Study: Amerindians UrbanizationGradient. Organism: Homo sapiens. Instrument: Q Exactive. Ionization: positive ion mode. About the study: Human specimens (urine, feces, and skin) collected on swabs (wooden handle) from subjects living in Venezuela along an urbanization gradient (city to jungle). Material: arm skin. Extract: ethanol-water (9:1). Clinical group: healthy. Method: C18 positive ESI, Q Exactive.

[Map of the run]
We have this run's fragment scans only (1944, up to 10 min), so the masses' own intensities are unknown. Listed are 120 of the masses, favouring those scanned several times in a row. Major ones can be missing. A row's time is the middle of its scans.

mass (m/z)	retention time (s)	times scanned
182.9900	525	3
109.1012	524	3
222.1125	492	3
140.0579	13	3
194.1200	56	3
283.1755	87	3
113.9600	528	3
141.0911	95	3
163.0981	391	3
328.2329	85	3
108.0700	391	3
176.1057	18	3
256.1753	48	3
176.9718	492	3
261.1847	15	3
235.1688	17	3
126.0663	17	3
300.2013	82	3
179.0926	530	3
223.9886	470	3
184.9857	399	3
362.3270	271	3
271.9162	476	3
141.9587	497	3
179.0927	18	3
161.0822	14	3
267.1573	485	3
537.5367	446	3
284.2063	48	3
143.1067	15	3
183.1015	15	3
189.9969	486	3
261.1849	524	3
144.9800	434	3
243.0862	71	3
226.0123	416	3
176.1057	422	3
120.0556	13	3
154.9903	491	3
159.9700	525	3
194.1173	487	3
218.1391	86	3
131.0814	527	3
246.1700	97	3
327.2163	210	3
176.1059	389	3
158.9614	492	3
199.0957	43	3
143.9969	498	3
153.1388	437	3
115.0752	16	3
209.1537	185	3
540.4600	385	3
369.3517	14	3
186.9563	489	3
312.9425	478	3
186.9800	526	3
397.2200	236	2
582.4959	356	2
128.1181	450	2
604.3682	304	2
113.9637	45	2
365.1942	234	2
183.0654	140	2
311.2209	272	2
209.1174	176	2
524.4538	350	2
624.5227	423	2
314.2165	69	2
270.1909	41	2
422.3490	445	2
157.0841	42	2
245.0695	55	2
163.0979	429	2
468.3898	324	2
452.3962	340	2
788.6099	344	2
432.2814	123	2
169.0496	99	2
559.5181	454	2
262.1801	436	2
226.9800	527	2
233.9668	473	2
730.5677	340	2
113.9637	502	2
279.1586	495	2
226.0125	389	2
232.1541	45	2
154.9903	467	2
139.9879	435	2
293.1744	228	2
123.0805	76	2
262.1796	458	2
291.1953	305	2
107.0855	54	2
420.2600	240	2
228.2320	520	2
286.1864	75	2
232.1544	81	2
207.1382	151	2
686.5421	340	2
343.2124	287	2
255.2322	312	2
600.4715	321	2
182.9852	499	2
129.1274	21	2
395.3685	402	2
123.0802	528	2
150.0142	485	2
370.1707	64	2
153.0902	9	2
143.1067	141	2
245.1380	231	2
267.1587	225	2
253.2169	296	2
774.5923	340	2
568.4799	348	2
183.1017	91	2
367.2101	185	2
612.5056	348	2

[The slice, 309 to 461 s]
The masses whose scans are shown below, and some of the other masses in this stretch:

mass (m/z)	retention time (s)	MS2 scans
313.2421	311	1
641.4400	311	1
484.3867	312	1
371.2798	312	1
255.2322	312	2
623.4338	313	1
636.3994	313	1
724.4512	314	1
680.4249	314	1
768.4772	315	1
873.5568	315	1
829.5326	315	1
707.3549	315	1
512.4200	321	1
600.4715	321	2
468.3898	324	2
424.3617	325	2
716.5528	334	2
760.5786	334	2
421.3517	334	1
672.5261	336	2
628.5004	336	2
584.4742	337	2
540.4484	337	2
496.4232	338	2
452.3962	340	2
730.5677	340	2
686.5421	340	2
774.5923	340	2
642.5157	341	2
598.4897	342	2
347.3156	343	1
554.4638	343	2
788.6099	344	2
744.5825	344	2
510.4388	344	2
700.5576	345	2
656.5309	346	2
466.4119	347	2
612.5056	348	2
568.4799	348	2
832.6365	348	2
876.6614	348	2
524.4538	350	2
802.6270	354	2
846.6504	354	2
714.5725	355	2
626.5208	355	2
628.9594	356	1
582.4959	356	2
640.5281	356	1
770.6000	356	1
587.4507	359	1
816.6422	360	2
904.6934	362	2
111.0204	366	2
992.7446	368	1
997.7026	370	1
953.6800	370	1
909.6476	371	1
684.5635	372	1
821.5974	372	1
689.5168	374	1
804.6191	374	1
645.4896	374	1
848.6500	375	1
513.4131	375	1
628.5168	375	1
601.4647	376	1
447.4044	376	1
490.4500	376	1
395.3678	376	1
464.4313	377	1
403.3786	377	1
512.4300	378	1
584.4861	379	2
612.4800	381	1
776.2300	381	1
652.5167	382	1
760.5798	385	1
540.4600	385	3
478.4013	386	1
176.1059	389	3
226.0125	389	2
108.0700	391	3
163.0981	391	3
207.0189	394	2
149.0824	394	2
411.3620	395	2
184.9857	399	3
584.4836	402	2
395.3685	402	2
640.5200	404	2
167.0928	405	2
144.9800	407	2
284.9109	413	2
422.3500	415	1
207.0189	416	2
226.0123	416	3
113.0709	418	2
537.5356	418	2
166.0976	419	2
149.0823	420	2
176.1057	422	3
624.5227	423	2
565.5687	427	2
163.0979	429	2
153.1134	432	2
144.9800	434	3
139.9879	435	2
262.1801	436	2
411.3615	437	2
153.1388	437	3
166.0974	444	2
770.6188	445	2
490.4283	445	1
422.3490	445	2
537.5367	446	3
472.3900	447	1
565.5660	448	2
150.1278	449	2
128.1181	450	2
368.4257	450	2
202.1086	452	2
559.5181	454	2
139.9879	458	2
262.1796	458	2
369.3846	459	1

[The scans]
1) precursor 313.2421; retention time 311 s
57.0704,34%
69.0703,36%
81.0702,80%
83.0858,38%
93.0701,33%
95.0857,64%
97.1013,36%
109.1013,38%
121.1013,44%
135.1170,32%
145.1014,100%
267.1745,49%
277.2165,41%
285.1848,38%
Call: By mass alone: 135.1170 C10H15+, 121.1013 C9H13+, 109.1013 C8H13+, 97.1013 C7H13+, 95.0857 C7H11+, 93.0701 C7H9+, 83.0858 C6H11+, 81.0702 C6H9+, 69.0703 C5H9+, 57.0704 C4H9+.

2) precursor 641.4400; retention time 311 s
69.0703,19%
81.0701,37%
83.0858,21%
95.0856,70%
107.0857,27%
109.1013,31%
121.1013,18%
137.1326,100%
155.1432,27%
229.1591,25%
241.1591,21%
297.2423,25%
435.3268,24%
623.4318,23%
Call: Tentative composition C39H61O7+. Another ion of the same compound would help confirm this.
Fragment ions: 69.0703 C5H9+; 81.0701 C6H9+; 83.0858 C6H11+; 95.0856 C7H11+; 107.0857 C8H11+; 109.1013 C8H13+; 121.1013 C9H13+; 137.1326 C10H17+; 155.1432 C10H19O+; 229.1591 C16H21O+; 241.1591 C17H21O+; 297.2423 C18H33O3+; 435.3268 C30H43O2+; 623.4318 C39H59O6+ (H2O lost)

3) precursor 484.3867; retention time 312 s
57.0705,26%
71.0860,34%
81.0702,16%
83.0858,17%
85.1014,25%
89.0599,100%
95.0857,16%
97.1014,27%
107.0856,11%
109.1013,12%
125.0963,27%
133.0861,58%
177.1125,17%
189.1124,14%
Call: Tentatively CCCCCCCCCCOCCOCCOCCOCCOCCOCCOCCO or a related isomer (C24H50O8, [M+NH4]+). Class: Organooxygen compounds. This scan alone may not settle the call.
Fragment ions: 57.0705 C4H9+; 71.0860 C5H11+; 81.0702 C6H9+; 83.0858 C6H11+; 85.1014 C6H13+; 89.0599 C4H9O2+; 95.0857 C7H11+; 97.1014 C7H13+; 107.0856 C8H11+; 109.1013 C8H13+; 125.0963 C8H13O+; 133.0861 C6H13O3+; 177.1125 C8H17O4+; 189.1124 C9H17O4+

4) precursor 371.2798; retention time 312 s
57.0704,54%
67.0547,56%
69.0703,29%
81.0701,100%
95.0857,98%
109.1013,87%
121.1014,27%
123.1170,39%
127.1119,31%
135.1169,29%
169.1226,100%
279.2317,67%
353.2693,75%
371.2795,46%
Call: A weak lead: MG 18:2;O, C21H38O5, [M+H]+.
Fragment ions: 57.0704 C4H9+; 67.0547 C5H7+; 69.0703 C5H9+; 81.0701 C6H9+; 95.0857 C7H11+; 109.1013 C8H13+; 121.1014 C9H13+; 123.1170 C9H15+; 127.1119 C8H15O+; 135.1169 C10H15+; 169.1226 C10H17O2+; 279.2317 C18H31O2+ (C3H8O3 lost); 353.2693 C21H37O4+ (H2O lost); 371.2795 C21H39O5+ (precursor)

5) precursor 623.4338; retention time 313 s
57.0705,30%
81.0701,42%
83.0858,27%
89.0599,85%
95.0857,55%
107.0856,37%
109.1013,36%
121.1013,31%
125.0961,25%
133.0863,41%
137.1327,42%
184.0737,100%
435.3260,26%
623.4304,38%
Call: By mass alone: 137.1327 C10H17+, 133.0863 C6H13O3+, 125.0961 C8H13O+, 121.1013 C9H13+, 109.1013 C8H13+, 107.0856 C8H11+, 95.0857 C7H11+, 89.0599 C4H9O2+, 83.0858 C6H11+, 81.0701 C6H9+, 57.0705 C4H9+. Commonly read as 133.0863 (polyethylene glycol unit), 89.0599 (polyethylene glycol unit), though other structures fit.

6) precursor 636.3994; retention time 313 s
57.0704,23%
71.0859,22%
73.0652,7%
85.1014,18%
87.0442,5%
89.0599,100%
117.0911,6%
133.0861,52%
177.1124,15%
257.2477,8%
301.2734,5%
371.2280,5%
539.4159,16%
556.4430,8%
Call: C28H62NO12S+; most likely C28H58O12S as [M+NH4]+. No structure assigned. Class: Organic sulfuric acids and derivatives.
Fragment ions: 57.0704 C4H9+; 71.0859 C5H11+; 73.0652 C4H9O+; 85.1014 C6H13+; 87.0442 C4H7O2+; 89.0599 C4H9O2+; 117.0911 C6H13O2+; 133.0861 C6H13O3+; 177.1124 C8H17O4+; 257.2477 C16H33O2+; 301.2734 C18H37O3+; 371.2280 C16H35O9+; 539.4159 C28H59O9+ (H3NO3S lost)
Candidates for C28H58O12S [M+NH4]+, with the chance of each: CCCCCCCCCCCCOCCOCCOCCOCCOCCOCCOCCOCCOS(=O)(=O)O (0.50); other (0.50)

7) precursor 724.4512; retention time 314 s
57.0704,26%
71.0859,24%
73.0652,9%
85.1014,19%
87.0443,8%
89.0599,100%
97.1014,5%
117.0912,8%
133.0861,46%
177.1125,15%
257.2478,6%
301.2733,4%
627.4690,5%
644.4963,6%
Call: Tentatively CCCCCCCCCCCCOCCOCCOCCOCCOCCOCCOCCOCCOCCOCCOS(=O)(=O)O or a related isomer (C32H66O14S, [M+NH4]+). Class: Organic sulfuric acids and derivatives.
Fragment ions: 57.0704 C4H9+; 71.0859 C5H11+; 73.0652 C4H9O+; 85.1014 C6H13+; 87.0443 C4H7O2+; 89.0599 C4H9O2+; 97.1014 C7H13+; 117.0912 C6H13O2+; 133.0861 C6H13O3+; 177.1125 C8H17O4+; 257.2478 C16H33O2+; 627.4690 C32H67O11+ (H3NO3S lost)

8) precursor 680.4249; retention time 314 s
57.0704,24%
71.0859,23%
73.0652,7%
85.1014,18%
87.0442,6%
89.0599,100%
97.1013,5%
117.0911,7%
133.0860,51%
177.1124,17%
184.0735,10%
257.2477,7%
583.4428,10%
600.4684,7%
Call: Tentatively CCCCCCCCCCCCOCCOCCOCCOCCOCCOCCOCCOCCOCCOS(=O)(=O)O or a related isomer (C30H62O13S, [M+NH4]+). Class: Organic sulfuric acids and derivatives.
Fragment ions: 57.0704 C4H9+; 71.0859 C5H11+; 73.0652 C4H9O+; 85.1014 C6H13+; 87.0442 C4H7O2+; 89.0599 C4H9O2+; 97.1013 C7H13+; 117.0911 C6H13O2+; 133.0860 C6H13O3+; 177.1124 C8H17O4+; 257.2477 C16H33O2+; 583.4428 C30H63O10+ (H3NO3S lost)

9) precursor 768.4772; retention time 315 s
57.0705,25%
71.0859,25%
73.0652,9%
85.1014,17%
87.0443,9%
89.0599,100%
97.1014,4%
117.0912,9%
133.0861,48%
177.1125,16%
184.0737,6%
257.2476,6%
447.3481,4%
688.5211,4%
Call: Tentative composition C34H74NO15S+.
Fragment ions: 57.0705 C4H9+; 71.0859 C5H11+; 73.0652 C4H9O+; 85.1014 C6H13+; 87.0443 C4H7O2+; 89.0599 C4H9O2+; 97.1014 C7H13+; 117.0912 C6H13O2+; 133.0861 C6H13O3+; 177.1125 C8H17O4+; 257.2476 C16H33O2+
Candidates for C34H70O15S [M+NH4]+, with the chance of each: CCCCCCCCCCCCOCCOCCOCCOCCOCCOCCOCCOCCOCCOCCOCCOS(=O)(=O)O (0.49); other (0.51)

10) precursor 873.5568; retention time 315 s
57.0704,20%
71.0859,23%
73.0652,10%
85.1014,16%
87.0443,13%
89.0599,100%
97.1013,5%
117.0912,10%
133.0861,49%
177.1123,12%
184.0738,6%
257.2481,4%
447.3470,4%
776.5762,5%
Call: By mass alone: 133.0861 C6H13O3+, 117.0912 C6H13O2+, 89.0599 C4H9O2+, 87.0443 C4H7O2+, 85.1014 C6H13+, 73.0652 C4H9O+, 71.0859 C5H11+, 57.0704 C4H9+. Commonly read as 133.0861 (polyethylene glycol unit), 89.0599 (polyethylene glycol unit), though other structures fit.

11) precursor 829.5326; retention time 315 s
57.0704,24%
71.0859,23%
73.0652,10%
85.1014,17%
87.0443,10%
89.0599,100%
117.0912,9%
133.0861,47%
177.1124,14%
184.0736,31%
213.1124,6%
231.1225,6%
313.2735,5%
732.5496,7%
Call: By mass alone: 133.0861 C6H13O3+, 117.0912 C6H13O2+, 89.0599 C4H9O2+, 87.0443 C4H7O2+, 85.1014 C6H13+, 73.0652 C4H9O+, 71.0859 C5H11+, 57.0704 C4H9+. Commonly read as 133.0861 (polyethylene glycol unit), 89.0599 (polyethylene glycol unit), though other structures fit.

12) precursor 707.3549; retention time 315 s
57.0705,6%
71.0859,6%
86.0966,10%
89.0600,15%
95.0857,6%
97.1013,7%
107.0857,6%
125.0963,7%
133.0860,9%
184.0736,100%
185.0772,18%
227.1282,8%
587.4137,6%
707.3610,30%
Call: By mass alone: 133.0860 C6H13O3+, 125.0963 C8H13O+, 107.0857 C8H11+, 97.1013 C7H13+, 95.0857 C7H11+, 89.0600 C4H9O2+, 86.0966 C5H12N+, 71.0859 C5H11+, 57.0705 C4H9+. Candidate ion formulas, none certain: C39H51N2O10+ 0.21.

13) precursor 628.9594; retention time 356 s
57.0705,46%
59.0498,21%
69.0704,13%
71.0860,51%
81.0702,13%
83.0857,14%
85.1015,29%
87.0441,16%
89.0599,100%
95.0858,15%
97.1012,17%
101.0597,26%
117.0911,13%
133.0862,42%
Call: By mass alone: 133.0862 C6H13O3+, 117.0911 C6H13O2+, 101.0597 C5H9O2+, 97.1012 C7H13+, 95.0858 C7H11+, 89.0599 C4H9O2+, 87.0441 C4H7O2+, 85.1015 C6H13+, 83.0857 C6H11+, 81.0702 C6H9+, 71.0860 C5H11+, 69.0704 C5H9+, 59.0498 C3H7O+, 57.0705 C4H9+. Commonly read as 133.0862 (polyethylene glycol unit), 89.0599 (polyethylene glycol unit), though other structures fit.

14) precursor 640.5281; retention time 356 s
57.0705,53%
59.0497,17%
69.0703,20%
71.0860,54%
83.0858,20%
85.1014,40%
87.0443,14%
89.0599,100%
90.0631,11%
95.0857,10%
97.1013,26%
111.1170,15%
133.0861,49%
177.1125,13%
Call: Tentative composition C34H72NO9+. What was isolated is the M+2 isotope of that ion.

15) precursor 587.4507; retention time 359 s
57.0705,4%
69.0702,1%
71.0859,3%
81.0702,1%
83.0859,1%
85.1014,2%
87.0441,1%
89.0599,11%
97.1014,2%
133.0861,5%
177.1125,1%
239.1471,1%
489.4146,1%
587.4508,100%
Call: C31H64NaO8+; most likely C31H64O8 as [M+Na]+. No structure assigned. Another ion of the same compound would help confirm this.
Fragment ions: 57.0705 C4H9+; 69.0702 C5H9+; 71.0859 C5H11+; 81.0702 C6H9+; 83.0859 C6H11+; 85.1014 C6H13+; 87.0441 C4H7O2+; 97.1014 C7H13+; 489.4146 C28H57O6+ (C3H7NaO2 lost); 587.4508 C31H64NaO8+ (precursor)

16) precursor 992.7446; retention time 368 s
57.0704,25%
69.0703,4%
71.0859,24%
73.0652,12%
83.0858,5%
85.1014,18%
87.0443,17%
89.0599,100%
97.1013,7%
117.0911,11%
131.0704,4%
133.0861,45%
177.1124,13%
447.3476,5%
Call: Tentatively CCCCCCCCCCCCCCCCCCOCCOCCOCCOCCOCCOCCOCCOCCOCCOCCOCCOCCOCCOCCOCCOCCO or a related isomer (C50H102O17, [M+NH4]+).
Fragment ions: 57.0704 C4H9+; 71.0859 C5H11+; 73.0652 C4H9O+; 83.0858 C6H11+; 85.1014 C6H13+; 87.0443 C4H7O2+; 89.0599 C4H9O2+; 97.1013 C7H13+; 117.0911 C6H13O2+; 131.0704 C6H11O3+; 133.0861 C6H13O3+; 177.1124 C8H17O4+; 447.3476 C28H47O4+
Candidates for C50H102O17 [M+NH4]+, with the chance of each: CCCCCCCCCCCCCCCCCCOCCOCCOCCOCCOCCOCCOCCOCCOCCOCCOCCOCCOCCOCCOCCOCCO (0.40); CC(C)CCCCCCCCCCCCCCCOCCOCCOCCOCCOCCOCCOCCOCCOCCOCCOCCOCCOCCOCCOCCOCCO (0.07); other (0.53)

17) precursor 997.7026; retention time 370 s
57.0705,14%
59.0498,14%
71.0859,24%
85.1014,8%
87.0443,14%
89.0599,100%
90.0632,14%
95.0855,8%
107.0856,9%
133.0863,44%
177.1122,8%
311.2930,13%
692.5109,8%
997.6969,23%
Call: Elutes with scan 16, and the two masses fit one molecule, C50H102O17, as [M+NH4]+ there and [M+Na]+ here. The ion is then C50H102NaO17+.
Fragment ions: 57.0705 C4H9+; 59.0498 C3H7O+; 71.0859 C5H11+; 85.1014 C6H13+; 87.0443 C4H7O2+; 89.0599 C4H9O2+; 95.0855 C7H11+; 107.0856 C8H11+; 133.0863 C6H13O3+; 177.1122 C8H17O4+; 997.6969 C50H102NaO17+ (precursor)

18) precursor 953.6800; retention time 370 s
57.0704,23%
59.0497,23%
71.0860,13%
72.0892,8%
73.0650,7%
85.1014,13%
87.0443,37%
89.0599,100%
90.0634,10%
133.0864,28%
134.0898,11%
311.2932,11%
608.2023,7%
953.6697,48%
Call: C48H98NaO16+; most likely C48H98O16 as [M+Na]+. No structure assigned. Another ion of the same compound would help confirm this.
Fragment ions: 57.0704 C4H9+; 59.0497 C3H7O+; 71.0860 C5H11+; 73.0650 C4H9O+; 85.1014 C6H13+; 87.0443 C4H7O2+; 89.0599 C4H9O2+; 133.0864 C6H13O3+; 953.6697 C48H98NaO16+ (precursor)

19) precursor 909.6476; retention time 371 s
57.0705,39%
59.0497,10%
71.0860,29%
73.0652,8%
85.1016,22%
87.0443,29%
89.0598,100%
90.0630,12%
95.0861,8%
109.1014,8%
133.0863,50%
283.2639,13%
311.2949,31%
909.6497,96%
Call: C46H94NaO15+; most likely C46H94O15 as [M+Na]+. No structure assigned. Class: Organooxygen compounds. Another ion of the same compound would help confirm this.
Fragment ions: 57.0705 C4H9+; 59.0497 C3H7O+; 71.0860 C5H11+; 73.0652 C4H9O+; 85.1016 C6H13+; 87.0443 C4H7O2+; 89.0598 C4H9O2+; 95.0861 C7H11+; 109.1014 C8H13+; 133.0863 C6H13O3+; 283.2639 C18H35O2+; 311.2949 C20H39O2+; 909.6497 C46H94NaO15+ (precursor)

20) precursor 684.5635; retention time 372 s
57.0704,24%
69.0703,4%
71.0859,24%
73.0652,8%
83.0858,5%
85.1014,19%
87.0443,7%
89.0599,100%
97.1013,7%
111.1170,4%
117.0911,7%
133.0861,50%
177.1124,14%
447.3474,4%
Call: Tentatively CCCCCCCCCCCCCCCCCCOCCOCCOCCOCCOCCOCCOCCOCCOCCO or a related isomer (C36H74O10, [M+NH4]+).
Fragment ions: 57.0704 C4H9+; 71.0859 C5H11+; 73.0652 C4H9O+; 83.0858 C6H11+; 85.1014 C6H13+; 87.0443 C4H7O2+; 97.1013 C7H13+; 111.1170 C8H15+; 117.0911 C6H13O2+

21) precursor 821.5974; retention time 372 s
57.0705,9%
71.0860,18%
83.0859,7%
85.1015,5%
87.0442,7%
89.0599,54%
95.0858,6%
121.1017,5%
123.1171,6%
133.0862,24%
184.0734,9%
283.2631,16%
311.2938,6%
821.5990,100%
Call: C42H86NaO13+; most likely C42H86O13 as [M+Na]+. No structure assigned. Another ion of the same compound would help confirm this.
Fragment ions: 57.0705 C4H9+; 71.0860 C5H11+; 83.0859 C6H11+; 85.1015 C6H13+; 87.0442 C4H7O2+; 89.0599 C4H9O2+; 95.0858 C7H11+; 121.1017 C9H13+; 123.1171 C9H15+; 133.0862 C6H13O3+; 283.2631 C18H35O2+; 311.2938 C20H39O2+; 821.5990 C42H86NaO13+ (precursor)

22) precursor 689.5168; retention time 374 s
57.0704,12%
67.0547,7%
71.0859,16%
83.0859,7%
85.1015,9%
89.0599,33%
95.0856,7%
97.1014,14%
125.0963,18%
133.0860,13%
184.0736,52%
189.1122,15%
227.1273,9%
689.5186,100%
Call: Elutes with scan 20, and together they fit one molecule, C36H74O10, as [M+NH4]+ there and [M+Na]+ here. Going by this scan only: By mass alone: 133.0860 C6H13O3+, 125.0963 C8H13O+, 97.1014 C7H13+, 95.0856 C7H11+, 89.0599 C4H9O2+, 85.1015 C6H13+, 83.0859 C6H11+, 71.0859 C5H11+, 67.0547 C5H7+, 57.0704 C4H9+. Commonly read as 133.0860 (polyethylene glycol unit), 89.0599 (polyethylene glycol unit), though other structures fit.

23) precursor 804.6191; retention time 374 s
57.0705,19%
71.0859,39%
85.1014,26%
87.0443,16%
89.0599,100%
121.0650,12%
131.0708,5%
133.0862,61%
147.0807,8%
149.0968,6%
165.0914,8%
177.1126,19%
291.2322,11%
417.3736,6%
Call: By mass alone: 165.0914 C10H13O2+, 149.0968 C10H13O+, 133.0862 C6H13O3+, 131.0708 C6H11O3+, 121.0650 C8H9O+, 89.0599 C4H9O2+, 87.0443 C4H7O2+, 85.1014 C6H13+, 71.0859 C5H11+, 57.0705 C4H9+. Commonly read as 133.0862 (polyethylene glycol unit), 89.0599 (polyethylene glycol unit), though other structures fit.

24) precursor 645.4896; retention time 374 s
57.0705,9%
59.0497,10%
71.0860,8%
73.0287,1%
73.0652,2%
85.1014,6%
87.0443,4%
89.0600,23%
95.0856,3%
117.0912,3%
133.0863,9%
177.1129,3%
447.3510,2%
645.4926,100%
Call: By mass alone: 133.0863 C6H13O3+, 117.0912 C6H13O2+, 95.0856 C7H11+, 89.0600 C4H9O2+, 87.0443 C4H7O2+, 85.1014 C6H13+, 73.0652 C4H9O+, 73.0287 C3H5O2+, 71.0860 C5H11+, 59.0497 C3H7O+, 57.0705 C4H9+. Commonly read as 133.0863 (polyethylene glycol unit), 89.0600 (polyethylene glycol unit), though other structures fit.

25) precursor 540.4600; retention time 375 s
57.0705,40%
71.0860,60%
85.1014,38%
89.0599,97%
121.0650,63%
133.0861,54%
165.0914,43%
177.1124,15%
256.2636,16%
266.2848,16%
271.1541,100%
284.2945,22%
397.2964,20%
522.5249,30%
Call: By mass alone: 165.0914 C10H13O2+, 133.0861 C6H13O3+, 121.0650 C8H9O+, 89.0599 C4H9O2+, 85.1014 C6H13+, 71.0860 C5H11+, 57.0705 C4H9+. Commonly read as 133.0861 (polyethylene glycol unit), 89.0599 (polyethylene glycol unit), though other structures fit.

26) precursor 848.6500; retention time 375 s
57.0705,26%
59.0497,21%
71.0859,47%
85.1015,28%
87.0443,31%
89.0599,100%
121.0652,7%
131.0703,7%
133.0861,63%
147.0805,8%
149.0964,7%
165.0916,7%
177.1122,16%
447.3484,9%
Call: By mass alone: 165.0916 C10H13O2+, 149.0964 C10H13O+, 133.0861 C6H13O3+, 131.0703 C6H11O3+, 121.0652 C8H9O+, 89.0599 C4H9O2+, 87.0443 C4H7O2+, 85.1015 C6H13+, 71.0859 C5H11+, 59.0497 C3H7O+, 57.0705 C4H9+. Commonly read as 133.0861 (polyethylene glycol unit), 89.0599 (polyethylene glycol unit), though other structures fit.

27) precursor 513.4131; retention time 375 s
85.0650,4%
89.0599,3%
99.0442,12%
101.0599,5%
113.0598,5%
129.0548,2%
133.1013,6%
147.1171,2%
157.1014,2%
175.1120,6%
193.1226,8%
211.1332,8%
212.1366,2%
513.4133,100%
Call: C28H58NaO6+; most likely C28H58O6 as [M+Na]+. No structure assigned. Another ion of the same compound would help confirm this.
Fragment ions: 85.0650 C5H9O+; 99.0442 C5H7O2+; 101.0599 C5H9O2+; 113.0598 C6H9O2+; 129.0548 C6H9O3+; 133.1013 C10H13+; 147.1171 C11H15+; 157.1014 C12H13+; 175.1120 C12H15O+; 193.1226 C12H17O2+; 211.1332 C12H19O3+; 513.4133 C28H58NaO6+ (precursor)

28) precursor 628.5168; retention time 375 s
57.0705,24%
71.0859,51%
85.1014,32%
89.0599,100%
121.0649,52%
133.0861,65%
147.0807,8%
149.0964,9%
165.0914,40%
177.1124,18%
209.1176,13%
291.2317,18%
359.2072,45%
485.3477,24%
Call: Tentatively CCCCCCCCCCCCCCCCCCc1ccc(OCCOCCOCCOCCOCCOCCO)cc1 or a related isomer (C36H66O7, [M+NH4]+).
Fragment ions: 57.0705 C4H9+; 71.0859 C5H11+; 85.1014 C6H13+; 121.0649 C8H9O+; 147.0807 C10H11O+; 149.0964 C10H13O+; 165.0914 C10H13O2+; 209.1176 C12H17O3+; 291.2317 C19H31O2+; 359.2072 C18H31O7+; 485.3477 C27H49O7+ (C9H21N lost)
Candidates for C36H66O7 [M+NH4]+, with the chance of each: CCCCCCCCCCCCCCCCCCc1ccc(OCCOCCOCCOCCOCCOCCO)cc1 (0.32); other (0.68)

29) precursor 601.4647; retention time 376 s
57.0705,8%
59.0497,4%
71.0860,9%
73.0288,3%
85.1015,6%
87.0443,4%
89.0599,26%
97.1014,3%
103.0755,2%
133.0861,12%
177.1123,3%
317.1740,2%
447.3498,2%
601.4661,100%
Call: Tentative composition C32H66NaO8+. Another ion of the same compound would help confirm this.
Fragment ions: 57.0705 C4H9+; 59.0497 C3H7O+; 71.0860 C5H11+; 73.0288 C3H5O2+; 85.1015 C6H13+; 87.0443 C4H7O2+; 97.1014 C7H13+; 103.0755 C5H11O2+; 601.4661 C32H66NaO8+ (precursor)

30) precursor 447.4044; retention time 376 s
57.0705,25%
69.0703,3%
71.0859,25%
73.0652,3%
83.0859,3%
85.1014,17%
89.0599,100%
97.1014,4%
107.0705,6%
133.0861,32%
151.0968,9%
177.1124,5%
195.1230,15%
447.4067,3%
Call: Tentatively 2-[2-[2-(2-octadecoxyethoxy)ethoxy]ethoxy]ethanol, CCCCCCCCCCCCCCCCCCOCCOCCOCCOCCO or a related isomer (C26H54O5, [M+H]+). Class: Organooxygen compounds.
Fragment ions: 57.0705 C4H9+; 71.0859 C5H11+; 85.1014 C6H13+; 107.0705 C4H11O3+; 151.0968 C6H15O4+; 195.1230 C8H19O5+; 447.4067 C26H55O5+ (precursor)

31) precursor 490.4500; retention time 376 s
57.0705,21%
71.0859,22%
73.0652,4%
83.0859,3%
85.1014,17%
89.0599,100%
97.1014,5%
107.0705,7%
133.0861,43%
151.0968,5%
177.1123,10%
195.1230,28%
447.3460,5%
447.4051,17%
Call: By mass alone: 151.0968 C6H15O4+, 133.0861 C6H13O3+, 107.0705 C4H11O3+, 89.0599 C4H9O2+, 85.1014 C6H13+, 71.0859 C5H11+, 57.0705 C4H9+. Commonly read as 133.0861 (polyethylene glycol unit), 89.0599 (polyethylene glycol unit), though other structures fit.

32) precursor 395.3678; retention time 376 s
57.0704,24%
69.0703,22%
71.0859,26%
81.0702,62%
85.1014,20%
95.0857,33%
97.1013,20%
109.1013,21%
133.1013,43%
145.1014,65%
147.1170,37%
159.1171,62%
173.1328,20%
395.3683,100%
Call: C29H47+; most likely C29H50O2 as [M+H-2H2O]+. No structure assigned. Class: Steroids and steroid derivatives.
Fragment ions: 57.0704 C4H9+; 69.0703 C5H9+; 71.0859 C5H11+; 81.0702 C6H9+; 85.1014 C6H13+; 95.0857 C7H11+; 97.1013 C7H13+; 109.1013 C8H13+; 133.1013 C10H13+; 145.1014 C11H13+; 147.1170 C11H15+; 159.1171 C12H15+; 173.1328 C13H17+; 395.3683 C29H47+ (precursor)

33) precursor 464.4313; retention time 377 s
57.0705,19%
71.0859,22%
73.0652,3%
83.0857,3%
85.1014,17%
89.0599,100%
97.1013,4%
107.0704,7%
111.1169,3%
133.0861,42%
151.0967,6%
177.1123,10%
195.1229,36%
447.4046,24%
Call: Appears at about the same time as scan 30, and the two masses fit one molecule, C26H54O5, as [M+H]+ there and [M+NH4]+ here. Tentatively 2-[2-[2-(2-octadecoxyethoxy)ethoxy]ethoxy]ethanol, CCCCCCCCCCCCCCCCCCOCCOCCOCCOCCO or a related isomer (C26H54O5, [M+NH4]+). Class: Organooxygen compounds.
Fragment ions: 57.0705 C4H9+; 71.0859 C5H11+; 85.1014 C6H13+; 97.1013 C7H13+; 107.0704 C4H11O3+; 151.0967 C6H15O4+; 195.1229 C8H19O5+; 447.4046 C26H55O5+ (NH3 lost)

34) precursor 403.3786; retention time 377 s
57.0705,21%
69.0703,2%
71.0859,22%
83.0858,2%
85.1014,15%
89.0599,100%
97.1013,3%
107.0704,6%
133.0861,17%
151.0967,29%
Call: [M+H]+ of C24H50O4; probably 2-[2-(2-octadecoxyethoxy)ethoxy]ethanol, CCCCCCCCCCCCCCCCCCOCCOCCOCCO or a near isomer. Class: Organooxygen compounds.
Fragment ions: 57.0705 C4H9+; 71.0859 C5H11+; 85.1014 C6H13+; 107.0704 C4H11O3+; 151.0967 C6H15O4+

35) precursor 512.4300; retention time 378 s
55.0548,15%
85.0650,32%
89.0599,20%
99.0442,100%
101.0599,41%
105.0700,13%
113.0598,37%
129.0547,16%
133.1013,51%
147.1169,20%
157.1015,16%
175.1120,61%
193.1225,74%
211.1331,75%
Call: C30H58NO5+; most likely C30H54O5 as [M+NH4]+. No structure assigned.
Fragment ions: 55.0548 C4H7+; 85.0650 C5H9O+; 99.0442 C5H7O2+; 101.0599 C5H9O2+; 105.0700 C8H9+; 113.0598 C6H9O2+; 129.0547 C6H9O3+; 133.1013 C10H13+; 147.1169 C11H15+; 157.1015 C12H13+; 175.1120 C12H15O+; 193.1225 C12H17O2+; 211.1331 C12H19O3+

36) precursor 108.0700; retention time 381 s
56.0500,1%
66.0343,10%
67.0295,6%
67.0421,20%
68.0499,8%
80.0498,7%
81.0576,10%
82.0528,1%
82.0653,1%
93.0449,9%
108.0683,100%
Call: By mass alone: 93.0449 C5H5N2+, 80.0498 C5H6N+, 68.0499 C4H6N+, 67.0295 C3H3N2+, 66.0343 C4H4N+.

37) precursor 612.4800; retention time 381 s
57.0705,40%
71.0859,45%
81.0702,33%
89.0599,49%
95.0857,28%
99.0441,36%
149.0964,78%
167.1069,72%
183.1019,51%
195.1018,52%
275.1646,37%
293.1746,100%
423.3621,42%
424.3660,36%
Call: Tentative composition C35H66NO7+.
Fragment ions: 57.0705 C4H9+; 71.0859 C5H11+; 81.0702 C6H9+; 95.0857 C7H11+; 99.0441 C5H7O2+; 149.0964 C10H13O+; 167.1069 C10H15O2+; 183.1019 C10H15O3+; 195.1018 C11H15O3+; 275.1646 C17H23O3+; 293.1746 C17H25O4+

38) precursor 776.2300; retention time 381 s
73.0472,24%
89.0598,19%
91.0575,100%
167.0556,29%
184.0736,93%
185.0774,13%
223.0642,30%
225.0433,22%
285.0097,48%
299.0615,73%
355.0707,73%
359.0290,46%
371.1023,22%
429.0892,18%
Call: Likely siloxane background ion.

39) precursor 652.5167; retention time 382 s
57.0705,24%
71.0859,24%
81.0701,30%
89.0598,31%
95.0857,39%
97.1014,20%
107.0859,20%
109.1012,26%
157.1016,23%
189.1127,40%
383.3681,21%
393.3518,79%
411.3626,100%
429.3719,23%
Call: Tentative composition C38H70NO7+. This scan alone may not settle the call.
Fragment ions: 57.0705 C4H9+; 71.0859 C5H11+; 81.0701 C6H9+; 95.0857 C7H11+; 97.1014 C7H13+; 107.0859 C8H11+; 109.1012 C8H13+; 157.1016 C12H13+; 189.1127 C9H17O4+; 383.3681 C28H47+; 429.3719 C29H49O2+

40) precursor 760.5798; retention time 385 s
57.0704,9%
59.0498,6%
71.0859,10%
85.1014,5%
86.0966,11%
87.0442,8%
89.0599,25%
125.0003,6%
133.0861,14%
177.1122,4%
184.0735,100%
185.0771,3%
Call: By mass alone: 133.0861 C6H13O3+, 89.0599 C4H9O2+, 87.0442 C4H7O2+, 86.0966 C5H12N+, 85.1014 C6H13+, 71.0859 C5H11+, 59.0498 C3H7O+, 57.0704 C4H9+. Commonly read as 89.0599 (polyethylene glycol unit), though other structures fit.

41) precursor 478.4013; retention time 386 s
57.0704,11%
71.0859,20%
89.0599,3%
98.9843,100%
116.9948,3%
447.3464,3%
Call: By mass alone: 71.0859 C5H11+, 57.0704 C4H9+. Candidate ion formulas, none certain: C26H57NO4P+ 0.23.

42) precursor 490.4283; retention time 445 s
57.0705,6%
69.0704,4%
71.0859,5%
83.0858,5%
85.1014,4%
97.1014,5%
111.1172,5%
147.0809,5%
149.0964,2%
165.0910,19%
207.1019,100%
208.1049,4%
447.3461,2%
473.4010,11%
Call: Tentatively alpha-TOCHOPHERYL ACETATE, CC(=O)Oc1c(C)c(C)c2c(c1C)CCC(C)(CCCC(C)CCCC(C)CCCC(C)C)O2 or a related isomer (C31H52O3, [M+NH4]+). Class: Prenol lipids.
Fragment ions: 57.0705 C4H9+; 69.0704 C5H9+; 71.0859 C5H11+; 83.0858 C6H11+; 85.1014 C6H13+; 97.1014 C7H13+; 111.1172 C8H15+; 147.0809 C10H11O+; 165.0910 C10H13O2+; 207.1019 C12H15O3+; 473.4010 C31H53O3+ (NH3 lost)

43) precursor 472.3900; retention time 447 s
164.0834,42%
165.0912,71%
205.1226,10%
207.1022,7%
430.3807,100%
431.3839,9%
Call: Mass differences fit C2H2O to 430.3807. Candidate ion formulas, none certain: C29H50N3O2+ 0.37.

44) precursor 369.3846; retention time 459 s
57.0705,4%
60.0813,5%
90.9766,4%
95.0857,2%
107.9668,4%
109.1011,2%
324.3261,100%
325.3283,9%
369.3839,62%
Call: [M+H]+ of C23H48N2O; probably Stearamidopropyl dimethylamine, CCCCCCCCCCCCCCCCCC(=O)NCCCN(C)C or a near isomer. Class: Fatty Acyls.
Fragment ions: 60.0813 C3H10N+; 324.3261 C21H42NO+ (C2H7N lost); 369.3839 C23H49N2O+ (precursor)

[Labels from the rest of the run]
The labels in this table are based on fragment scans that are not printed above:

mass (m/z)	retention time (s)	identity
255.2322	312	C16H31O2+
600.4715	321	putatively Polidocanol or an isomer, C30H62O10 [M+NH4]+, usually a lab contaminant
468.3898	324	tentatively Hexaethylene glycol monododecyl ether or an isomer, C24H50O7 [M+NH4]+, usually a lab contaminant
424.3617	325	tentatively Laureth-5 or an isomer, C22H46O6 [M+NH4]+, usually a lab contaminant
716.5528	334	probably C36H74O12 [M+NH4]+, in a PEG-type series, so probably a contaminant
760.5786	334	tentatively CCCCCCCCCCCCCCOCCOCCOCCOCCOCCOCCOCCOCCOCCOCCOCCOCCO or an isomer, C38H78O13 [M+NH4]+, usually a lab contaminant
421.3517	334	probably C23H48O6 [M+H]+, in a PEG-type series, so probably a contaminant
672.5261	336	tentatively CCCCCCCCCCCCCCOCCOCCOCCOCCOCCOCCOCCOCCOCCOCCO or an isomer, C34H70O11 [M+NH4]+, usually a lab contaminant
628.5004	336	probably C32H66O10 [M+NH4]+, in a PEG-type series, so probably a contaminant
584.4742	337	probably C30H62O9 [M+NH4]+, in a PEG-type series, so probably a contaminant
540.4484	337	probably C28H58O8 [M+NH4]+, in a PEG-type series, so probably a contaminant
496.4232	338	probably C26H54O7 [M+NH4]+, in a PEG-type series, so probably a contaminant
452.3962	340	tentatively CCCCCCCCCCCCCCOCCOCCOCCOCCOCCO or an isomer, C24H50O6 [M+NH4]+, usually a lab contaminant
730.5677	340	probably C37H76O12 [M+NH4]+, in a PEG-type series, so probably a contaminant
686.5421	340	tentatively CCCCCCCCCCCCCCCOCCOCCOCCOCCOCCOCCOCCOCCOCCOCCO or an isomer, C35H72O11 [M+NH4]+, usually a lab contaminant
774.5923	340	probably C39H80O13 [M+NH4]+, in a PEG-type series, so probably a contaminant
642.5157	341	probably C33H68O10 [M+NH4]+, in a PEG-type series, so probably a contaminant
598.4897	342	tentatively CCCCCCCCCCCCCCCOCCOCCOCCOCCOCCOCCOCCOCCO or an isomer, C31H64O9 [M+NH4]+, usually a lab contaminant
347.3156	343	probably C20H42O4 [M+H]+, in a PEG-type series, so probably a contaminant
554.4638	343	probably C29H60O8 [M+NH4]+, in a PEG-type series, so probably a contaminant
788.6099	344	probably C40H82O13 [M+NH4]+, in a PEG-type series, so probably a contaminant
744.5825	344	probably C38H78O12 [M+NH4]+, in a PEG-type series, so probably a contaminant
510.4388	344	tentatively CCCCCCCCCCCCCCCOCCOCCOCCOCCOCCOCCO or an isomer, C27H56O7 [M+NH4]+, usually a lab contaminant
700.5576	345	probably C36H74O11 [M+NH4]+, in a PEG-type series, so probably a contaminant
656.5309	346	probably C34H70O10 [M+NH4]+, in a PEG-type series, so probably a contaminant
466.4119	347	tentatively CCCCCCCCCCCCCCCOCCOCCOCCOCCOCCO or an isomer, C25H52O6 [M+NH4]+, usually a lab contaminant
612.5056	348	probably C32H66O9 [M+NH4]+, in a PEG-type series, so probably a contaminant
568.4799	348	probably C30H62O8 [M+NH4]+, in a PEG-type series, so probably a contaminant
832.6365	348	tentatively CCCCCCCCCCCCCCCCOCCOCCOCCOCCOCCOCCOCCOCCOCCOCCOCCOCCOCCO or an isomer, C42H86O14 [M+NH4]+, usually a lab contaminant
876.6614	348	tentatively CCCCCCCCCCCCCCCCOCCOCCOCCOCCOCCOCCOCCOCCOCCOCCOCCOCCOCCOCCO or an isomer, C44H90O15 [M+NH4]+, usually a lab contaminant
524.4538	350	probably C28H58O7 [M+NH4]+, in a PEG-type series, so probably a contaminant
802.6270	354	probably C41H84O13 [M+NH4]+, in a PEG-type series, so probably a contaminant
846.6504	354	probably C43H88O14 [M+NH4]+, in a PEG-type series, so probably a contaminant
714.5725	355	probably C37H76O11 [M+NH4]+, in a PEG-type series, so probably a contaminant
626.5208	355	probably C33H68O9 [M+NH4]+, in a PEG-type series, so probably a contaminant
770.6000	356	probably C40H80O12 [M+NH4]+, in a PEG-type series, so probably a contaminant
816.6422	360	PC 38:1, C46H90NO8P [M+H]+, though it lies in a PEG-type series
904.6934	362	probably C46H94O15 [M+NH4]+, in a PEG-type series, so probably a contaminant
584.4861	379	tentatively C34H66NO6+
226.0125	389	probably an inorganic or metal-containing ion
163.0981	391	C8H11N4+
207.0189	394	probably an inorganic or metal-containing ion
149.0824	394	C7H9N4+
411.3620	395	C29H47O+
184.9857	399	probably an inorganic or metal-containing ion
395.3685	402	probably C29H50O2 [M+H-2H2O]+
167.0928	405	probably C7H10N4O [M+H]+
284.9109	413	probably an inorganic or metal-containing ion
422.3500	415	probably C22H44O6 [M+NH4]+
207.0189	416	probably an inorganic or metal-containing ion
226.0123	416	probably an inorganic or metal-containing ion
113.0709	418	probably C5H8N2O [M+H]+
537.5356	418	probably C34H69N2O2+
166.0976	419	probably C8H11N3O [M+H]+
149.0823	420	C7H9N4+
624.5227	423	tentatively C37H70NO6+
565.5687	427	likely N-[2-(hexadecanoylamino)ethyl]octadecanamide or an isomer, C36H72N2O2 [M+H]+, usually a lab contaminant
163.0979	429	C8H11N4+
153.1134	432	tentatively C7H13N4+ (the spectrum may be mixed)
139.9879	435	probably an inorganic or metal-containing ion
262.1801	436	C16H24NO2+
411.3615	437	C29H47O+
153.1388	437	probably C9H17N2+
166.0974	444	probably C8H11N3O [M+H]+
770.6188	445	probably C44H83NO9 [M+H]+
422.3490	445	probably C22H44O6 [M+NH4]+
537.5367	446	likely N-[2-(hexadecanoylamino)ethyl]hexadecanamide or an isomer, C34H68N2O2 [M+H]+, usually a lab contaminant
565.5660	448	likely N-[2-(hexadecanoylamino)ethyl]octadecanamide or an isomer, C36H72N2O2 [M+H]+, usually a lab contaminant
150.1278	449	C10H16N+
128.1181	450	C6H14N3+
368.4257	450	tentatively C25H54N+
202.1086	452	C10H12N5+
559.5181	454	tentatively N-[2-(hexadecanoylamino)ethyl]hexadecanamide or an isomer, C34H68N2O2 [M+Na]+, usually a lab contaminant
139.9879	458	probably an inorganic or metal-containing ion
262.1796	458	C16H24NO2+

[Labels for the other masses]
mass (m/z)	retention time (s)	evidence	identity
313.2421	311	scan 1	unassigned
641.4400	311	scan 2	tentatively C39H61O7+
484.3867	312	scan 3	tentatively CCCCCCCCCCOCCOCCOCCOCCOCCOCCOCCO or an isomer, C24H50O8 [M+NH4]+, usually a lab contaminant
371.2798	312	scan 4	tentatively MG 18:2;O, C21H38O5 [M+H]+
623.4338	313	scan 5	unassigned
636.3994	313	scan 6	probably C28H58O12S [M+NH4]+
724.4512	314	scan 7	tentatively CCCCCCCCCCCCOCCOCCOCCOCCOCCOCCOCCOCCOCCOCCOS(=O)(=O)O or an isomer, C32H66O14S [M+NH4]+, usually a lab contaminant
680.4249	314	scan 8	tentatively CCCCCCCCCCCCOCCOCCOCCOCCOCCOCCOCCOCCOCCOS(=O)(=O)O or an isomer, C30H62O13S [M+NH4]+, usually a lab contaminant
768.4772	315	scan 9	tentatively C34H74NO15S+
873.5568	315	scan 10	unassigned
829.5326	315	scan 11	unassigned
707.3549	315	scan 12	unassigned
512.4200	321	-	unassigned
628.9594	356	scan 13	unassigned
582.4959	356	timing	probably [M+NH4]+ of the molecule that gives 587.4507 (C31H64O8)
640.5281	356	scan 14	perhaps an isotope peak of C34H72NO9+
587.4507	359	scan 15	probably C31H64O8 [M+Na]+
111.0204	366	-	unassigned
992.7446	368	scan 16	tentatively CCCCCCCCCCCCCCCCCCOCCOCCOCCOCCOCCOCCOCCOCCOCCOCCOCCOCCOCCOCCOCCOCCO or an isomer, C50H102O17 [M+NH4]+, usually a lab contaminant
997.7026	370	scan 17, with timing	probably [M+Na]+ of the molecule that gives 992.7446 (C50H102O17), usually a lab contaminant
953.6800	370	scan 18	probably C48H98O16 [M+Na]+
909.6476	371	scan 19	probably C46H94O15 [M+Na]+
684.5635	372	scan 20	tentatively CCCCCCCCCCCCCCCCCCOCCOCCOCCOCCOCCOCCOCCOCCOCCO or an isomer, C36H74O10 [M+NH4]+, usually a lab contaminant
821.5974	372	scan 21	probably C42H86O13 [M+Na]+
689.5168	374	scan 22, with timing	probably [M+Na]+ of the molecule that gives 684.5635 (C36H74O10), usually a lab contaminant
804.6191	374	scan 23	unassigned
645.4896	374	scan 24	unassigned
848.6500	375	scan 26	unassigned
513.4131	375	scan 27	probably C28H58O6 [M+Na]+
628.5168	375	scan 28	tentatively CCCCCCCCCCCCCCCCCCc1ccc(OCCOCCOCCOCCOCCOCCO)cc1 or an isomer, C36H66O7 [M+NH4]+, usually a lab contaminant
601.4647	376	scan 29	tentatively C32H66NaO8+
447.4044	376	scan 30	tentatively 2-[2-[2-(2-octadecoxyethoxy)ethoxy]ethoxy]ethanol or an isomer, C26H54O5 [M+H]+, usually a lab contaminant
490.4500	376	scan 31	unassigned
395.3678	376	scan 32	probably C29H50O2 [M+H-2H2O]+
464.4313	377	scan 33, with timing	probably [M+NH4]+ of the molecule that gives 447.4044 (C26H54O5), usually a lab contaminant
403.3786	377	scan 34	likely 2-[2-(2-octadecoxyethoxy)ethoxy]ethanol or an isomer, C24H50O4 [M+H]+, usually a lab contaminant
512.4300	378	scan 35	probably C30H54O5 [M+NH4]+
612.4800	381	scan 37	tentatively C35H66NO7+
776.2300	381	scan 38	probably a siloxane background ion
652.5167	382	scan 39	tentatively C38H70NO7+
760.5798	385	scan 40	unassigned
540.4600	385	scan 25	unassigned
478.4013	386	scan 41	unassigned
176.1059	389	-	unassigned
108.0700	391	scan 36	unassigned
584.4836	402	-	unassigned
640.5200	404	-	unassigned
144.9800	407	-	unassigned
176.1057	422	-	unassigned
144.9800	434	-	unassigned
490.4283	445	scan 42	tentatively alpha-TOCHOPHERYL ACETATE or an isomer, C31H52O3 [M+NH4]+
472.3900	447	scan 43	unassigned
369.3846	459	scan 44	likely Stearamidopropyl dimethylamine or an isomer, C23H48N2O [M+H]+, usually a lab contaminant

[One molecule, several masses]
- At 359 s, 2 masses probably come from one molecule, C31H64O8: 587.4507 [M+Na]+ and 582.4959 [M+NH4]+.
- At 368 s, 2 masses probably come from one molecule, tentatively CCCCCCCCCCCCCCCCCCOCCOCCOCCOCCOCCOCCOCCOCCOCCOCCOCCOCCOCCOCCOCCOCCO or an isomer (C50H102O17), usually a lab contaminant: 992.7446 [M+NH4]+ and 997.7026 [M+Na]+.
- At 372 s, 2 masses probably come from one molecule, tentatively CCCCCCCCCCCCCCCCCCOCCOCCOCCOCCOCCOCCOCCOCCOCCO or an isomer (C36H74O10), usually a lab contaminant: 684.5635 [M+NH4]+ and 689.5168 [M+Na]+.
- At 376 s, 2 masses probably come from one molecule, tentatively 2-[2-[2-(2-octadecoxyethoxy)ethoxy]ethoxy]ethanol or an isomer (C26H54O5), usually a lab contaminant: 447.4044 [M+H]+ and 464.4313 [M+NH4]+.